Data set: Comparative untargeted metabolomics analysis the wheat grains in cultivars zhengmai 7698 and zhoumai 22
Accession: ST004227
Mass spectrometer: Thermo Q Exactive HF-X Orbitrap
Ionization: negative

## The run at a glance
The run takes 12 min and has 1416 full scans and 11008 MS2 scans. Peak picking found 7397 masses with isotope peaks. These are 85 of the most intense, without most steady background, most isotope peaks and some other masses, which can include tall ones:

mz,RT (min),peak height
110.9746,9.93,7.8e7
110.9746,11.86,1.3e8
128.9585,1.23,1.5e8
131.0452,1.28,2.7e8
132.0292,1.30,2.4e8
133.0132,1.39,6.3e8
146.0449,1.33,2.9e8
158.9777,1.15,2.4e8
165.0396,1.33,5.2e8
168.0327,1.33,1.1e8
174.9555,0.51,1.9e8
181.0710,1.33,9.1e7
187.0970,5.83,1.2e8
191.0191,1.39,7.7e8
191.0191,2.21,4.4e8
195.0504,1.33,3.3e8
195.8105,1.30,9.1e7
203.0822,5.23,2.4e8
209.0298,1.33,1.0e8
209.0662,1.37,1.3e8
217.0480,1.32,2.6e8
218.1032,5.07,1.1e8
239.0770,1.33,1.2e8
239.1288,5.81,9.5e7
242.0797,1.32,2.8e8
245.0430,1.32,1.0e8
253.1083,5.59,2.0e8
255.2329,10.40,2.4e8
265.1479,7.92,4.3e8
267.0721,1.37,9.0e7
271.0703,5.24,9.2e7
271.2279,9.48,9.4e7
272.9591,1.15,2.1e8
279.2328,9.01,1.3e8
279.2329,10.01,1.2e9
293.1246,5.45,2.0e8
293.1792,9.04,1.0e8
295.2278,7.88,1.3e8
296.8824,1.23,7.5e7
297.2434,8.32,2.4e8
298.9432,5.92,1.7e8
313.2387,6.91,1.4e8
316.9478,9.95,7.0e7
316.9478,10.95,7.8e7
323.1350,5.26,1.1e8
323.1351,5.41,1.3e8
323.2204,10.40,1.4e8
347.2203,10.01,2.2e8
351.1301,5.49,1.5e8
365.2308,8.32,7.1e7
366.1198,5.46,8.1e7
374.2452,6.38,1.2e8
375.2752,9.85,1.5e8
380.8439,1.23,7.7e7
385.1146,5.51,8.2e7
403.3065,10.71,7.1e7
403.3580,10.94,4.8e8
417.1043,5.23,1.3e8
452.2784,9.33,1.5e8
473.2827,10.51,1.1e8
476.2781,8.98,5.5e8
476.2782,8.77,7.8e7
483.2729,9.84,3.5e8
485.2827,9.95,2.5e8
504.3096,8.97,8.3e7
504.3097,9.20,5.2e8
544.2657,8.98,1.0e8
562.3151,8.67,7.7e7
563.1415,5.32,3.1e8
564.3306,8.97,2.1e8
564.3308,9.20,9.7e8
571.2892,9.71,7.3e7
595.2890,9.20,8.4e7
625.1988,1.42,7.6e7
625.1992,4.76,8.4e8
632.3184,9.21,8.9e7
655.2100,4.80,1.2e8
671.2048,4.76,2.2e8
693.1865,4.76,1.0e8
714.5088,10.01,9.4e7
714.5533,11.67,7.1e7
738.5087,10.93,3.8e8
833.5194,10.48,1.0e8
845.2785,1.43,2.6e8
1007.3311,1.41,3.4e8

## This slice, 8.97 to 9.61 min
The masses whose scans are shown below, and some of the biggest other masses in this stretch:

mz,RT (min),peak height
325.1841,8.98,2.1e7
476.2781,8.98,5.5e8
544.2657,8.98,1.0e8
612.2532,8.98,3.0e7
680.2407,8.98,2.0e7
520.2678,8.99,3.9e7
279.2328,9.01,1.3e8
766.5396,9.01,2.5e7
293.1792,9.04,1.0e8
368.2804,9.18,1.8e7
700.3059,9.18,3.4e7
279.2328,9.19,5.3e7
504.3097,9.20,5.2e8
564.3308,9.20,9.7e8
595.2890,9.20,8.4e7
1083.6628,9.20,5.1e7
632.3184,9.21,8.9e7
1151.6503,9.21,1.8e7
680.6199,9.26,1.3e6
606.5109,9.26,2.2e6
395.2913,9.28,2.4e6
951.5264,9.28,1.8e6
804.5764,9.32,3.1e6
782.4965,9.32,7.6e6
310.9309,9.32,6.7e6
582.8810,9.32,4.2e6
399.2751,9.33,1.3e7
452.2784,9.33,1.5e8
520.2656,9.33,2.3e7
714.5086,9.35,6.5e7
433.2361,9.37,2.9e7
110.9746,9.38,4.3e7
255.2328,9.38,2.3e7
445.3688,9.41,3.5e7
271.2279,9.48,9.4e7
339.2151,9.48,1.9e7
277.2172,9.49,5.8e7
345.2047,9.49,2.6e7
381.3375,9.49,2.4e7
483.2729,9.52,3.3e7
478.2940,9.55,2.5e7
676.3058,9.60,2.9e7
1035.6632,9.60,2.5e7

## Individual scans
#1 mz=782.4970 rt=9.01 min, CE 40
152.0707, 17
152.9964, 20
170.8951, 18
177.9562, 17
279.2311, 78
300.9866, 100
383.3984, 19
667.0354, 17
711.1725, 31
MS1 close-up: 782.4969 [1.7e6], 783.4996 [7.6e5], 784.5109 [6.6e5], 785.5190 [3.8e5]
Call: Peaks explained: 279.2311 C18H31O2-, 152.0707 C8H10NO2-. Tentative composition C42H73NO10P-.

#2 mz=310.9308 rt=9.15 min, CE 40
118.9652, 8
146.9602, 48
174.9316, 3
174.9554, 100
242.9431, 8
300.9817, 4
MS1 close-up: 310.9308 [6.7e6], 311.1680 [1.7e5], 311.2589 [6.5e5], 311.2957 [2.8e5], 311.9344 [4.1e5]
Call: Reads as inorganic or metal-containing ion. Estimated probability 0.80.

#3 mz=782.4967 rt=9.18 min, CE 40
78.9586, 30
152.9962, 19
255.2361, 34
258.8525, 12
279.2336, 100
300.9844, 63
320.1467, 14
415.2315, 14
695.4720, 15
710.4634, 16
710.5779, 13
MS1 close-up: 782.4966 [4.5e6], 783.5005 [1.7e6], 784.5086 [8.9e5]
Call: Tentative composition C42H73NO10P-. This scan alone may not settle the call.

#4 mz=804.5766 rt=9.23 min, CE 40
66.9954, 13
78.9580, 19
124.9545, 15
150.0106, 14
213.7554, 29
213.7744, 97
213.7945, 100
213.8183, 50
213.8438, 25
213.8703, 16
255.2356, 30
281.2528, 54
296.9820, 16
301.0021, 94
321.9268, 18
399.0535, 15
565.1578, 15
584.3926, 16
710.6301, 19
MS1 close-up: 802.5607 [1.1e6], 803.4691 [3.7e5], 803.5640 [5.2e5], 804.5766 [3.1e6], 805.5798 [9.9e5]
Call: Tentative composition C43H83NO10P-. Much of the strong signal is not assigned to this ion.

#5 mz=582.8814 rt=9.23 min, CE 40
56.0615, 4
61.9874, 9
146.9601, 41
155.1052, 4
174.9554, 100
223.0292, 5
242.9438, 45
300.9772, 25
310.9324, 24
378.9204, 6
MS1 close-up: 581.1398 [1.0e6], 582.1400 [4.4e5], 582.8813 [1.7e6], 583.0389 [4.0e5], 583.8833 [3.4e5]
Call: Reads as inorganic or metal-containing ion. Estimated probability 0.80.

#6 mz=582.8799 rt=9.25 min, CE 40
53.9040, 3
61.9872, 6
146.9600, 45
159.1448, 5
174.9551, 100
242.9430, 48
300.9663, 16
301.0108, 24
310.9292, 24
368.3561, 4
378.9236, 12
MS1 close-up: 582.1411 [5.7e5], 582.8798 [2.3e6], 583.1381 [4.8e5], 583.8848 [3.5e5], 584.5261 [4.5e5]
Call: Reads as inorganic or metal-containing ion. Estimated probability 0.80.

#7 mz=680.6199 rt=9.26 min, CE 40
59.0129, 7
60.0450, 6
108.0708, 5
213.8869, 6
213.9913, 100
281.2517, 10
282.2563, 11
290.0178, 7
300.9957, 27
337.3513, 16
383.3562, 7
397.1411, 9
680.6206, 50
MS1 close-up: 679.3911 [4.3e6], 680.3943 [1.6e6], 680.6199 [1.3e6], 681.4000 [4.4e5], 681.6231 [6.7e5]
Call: Not annotated. The spectrum may be mixed.

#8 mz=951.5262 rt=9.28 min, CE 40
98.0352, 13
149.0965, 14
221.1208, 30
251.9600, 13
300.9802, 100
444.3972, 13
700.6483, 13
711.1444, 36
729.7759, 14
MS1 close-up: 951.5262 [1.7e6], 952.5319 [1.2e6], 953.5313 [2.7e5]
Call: No annotation.

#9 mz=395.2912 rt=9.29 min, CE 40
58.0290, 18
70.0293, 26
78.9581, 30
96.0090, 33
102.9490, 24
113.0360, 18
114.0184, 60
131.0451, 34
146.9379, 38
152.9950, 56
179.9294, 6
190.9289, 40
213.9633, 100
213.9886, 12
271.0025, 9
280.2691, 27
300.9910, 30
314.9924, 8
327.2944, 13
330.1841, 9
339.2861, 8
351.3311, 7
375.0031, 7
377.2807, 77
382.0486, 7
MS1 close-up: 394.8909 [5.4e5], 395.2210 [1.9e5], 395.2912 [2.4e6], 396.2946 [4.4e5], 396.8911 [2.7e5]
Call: Not annotated.

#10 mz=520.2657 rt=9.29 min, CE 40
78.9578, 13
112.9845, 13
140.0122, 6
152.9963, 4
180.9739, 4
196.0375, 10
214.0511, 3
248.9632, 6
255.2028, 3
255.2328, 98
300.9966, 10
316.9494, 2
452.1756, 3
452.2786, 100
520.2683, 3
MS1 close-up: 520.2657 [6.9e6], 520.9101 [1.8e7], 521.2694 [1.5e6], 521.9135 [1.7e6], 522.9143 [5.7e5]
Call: Tentative composition C22H44NNaO9P-. This ion alone may not settle the call. The spectrum may be mixed.

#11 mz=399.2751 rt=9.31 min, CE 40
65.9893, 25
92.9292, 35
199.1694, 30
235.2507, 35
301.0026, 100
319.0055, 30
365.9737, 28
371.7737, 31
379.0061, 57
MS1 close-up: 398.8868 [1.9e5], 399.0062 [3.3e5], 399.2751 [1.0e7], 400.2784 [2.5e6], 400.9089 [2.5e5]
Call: Tentative composition C22H39O6-.

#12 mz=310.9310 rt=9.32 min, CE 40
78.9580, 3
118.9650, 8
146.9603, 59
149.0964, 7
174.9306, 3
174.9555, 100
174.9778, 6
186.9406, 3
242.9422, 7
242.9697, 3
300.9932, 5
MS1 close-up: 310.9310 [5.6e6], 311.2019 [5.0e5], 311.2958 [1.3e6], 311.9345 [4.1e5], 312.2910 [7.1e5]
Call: Reads as inorganic or metal-containing ion. Estimated probability 0.80.

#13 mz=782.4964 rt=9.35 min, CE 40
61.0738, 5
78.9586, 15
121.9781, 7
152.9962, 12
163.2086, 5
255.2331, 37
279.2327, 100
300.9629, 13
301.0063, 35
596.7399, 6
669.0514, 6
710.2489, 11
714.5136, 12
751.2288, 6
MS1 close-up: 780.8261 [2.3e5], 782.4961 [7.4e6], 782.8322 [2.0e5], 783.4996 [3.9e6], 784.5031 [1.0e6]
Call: Tentative composition C42H73NO10P-.

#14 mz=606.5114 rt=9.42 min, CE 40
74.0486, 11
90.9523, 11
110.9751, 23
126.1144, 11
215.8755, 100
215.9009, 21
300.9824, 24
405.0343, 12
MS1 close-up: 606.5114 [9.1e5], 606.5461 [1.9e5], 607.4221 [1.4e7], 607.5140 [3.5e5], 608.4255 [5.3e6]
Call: Reads as inorganic or metal-containing ion. Estimated probability 0.65.

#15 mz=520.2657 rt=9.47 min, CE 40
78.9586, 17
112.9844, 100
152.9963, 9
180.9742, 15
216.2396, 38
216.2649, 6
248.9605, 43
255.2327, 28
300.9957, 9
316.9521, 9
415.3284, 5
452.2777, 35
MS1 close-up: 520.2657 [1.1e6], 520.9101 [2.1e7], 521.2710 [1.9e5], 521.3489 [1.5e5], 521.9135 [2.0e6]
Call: Tentative composition C22H44NNaO9P-. This ion alone may not settle the call. The spectrum may be mixed.

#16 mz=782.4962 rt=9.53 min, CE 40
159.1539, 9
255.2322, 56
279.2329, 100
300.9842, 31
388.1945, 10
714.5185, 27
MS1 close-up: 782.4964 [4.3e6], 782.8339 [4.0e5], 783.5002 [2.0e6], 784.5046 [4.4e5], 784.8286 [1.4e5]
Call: Tentative composition C42H73NO10P-. This scan alone may not settle the call.

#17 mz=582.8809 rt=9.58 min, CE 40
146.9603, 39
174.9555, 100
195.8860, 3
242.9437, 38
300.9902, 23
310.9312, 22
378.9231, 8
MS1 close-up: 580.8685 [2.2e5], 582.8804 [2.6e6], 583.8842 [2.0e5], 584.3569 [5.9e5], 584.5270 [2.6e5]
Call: Reads as inorganic or metal-containing ion. Estimated probability 0.80.

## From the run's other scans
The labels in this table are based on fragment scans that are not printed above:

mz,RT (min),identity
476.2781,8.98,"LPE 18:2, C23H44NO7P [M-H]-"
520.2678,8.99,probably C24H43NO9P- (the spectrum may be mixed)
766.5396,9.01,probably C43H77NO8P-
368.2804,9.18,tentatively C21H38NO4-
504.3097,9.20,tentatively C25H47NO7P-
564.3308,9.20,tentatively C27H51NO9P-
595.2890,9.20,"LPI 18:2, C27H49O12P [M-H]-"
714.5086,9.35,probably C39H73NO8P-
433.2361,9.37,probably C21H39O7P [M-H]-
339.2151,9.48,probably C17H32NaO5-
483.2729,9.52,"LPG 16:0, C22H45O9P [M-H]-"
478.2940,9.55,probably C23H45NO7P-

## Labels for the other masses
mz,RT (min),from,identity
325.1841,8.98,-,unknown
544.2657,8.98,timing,probably [M-H+HCOONa]- of the molecule that gives 476.2781 (LPE 18:2)
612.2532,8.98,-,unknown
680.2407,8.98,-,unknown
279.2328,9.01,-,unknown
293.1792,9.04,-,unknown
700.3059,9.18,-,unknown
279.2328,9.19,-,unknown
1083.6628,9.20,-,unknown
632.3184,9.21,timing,probably [M-H+HCOONa]- of the molecule that gives 564.3308 (tentatively C27H52NO9P)
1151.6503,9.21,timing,probably [2M+Na-2H]- of the molecule that gives 564.3308 (tentatively C27H52NO9P)
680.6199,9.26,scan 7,unknown
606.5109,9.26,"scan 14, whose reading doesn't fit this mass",unknown
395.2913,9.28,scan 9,unknown
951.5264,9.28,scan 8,unknown
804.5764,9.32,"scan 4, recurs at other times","tentatively C43H83NO10P- (the spectrum may be mixed) (perhaps background, or a peak's tail)"
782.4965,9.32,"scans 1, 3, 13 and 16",tentatively C42H73NO10P-
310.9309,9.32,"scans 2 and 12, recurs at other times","probably an inorganic or metal-containing ion (perhaps background, or a peak's tail)"
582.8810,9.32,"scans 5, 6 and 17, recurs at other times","probably an inorganic or metal-containing ion (perhaps background, or a peak's tail)"
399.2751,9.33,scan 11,tentatively C22H39O6-
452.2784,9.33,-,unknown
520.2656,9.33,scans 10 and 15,tentatively C22H44NNaO9P- (the spectrum may be mixed)
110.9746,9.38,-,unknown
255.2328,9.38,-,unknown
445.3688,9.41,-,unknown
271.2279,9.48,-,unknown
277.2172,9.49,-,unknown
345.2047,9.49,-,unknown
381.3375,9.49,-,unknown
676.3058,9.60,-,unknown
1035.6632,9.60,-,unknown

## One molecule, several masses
- At 8.98 min, 2 masses probably come from one molecule, LPE 18:2 (C23H44NO7P): 476.2781 [M-H]- and 544.2657 [M-H+HCOONa]-.
- At 9.20 min, 3 masses probably come from one molecule, C27H52NO9P: 564.3308 [M-H]-, 632.3184 [M-H+HCOONa]- and 1151.6503 [2M+Na-2H]-.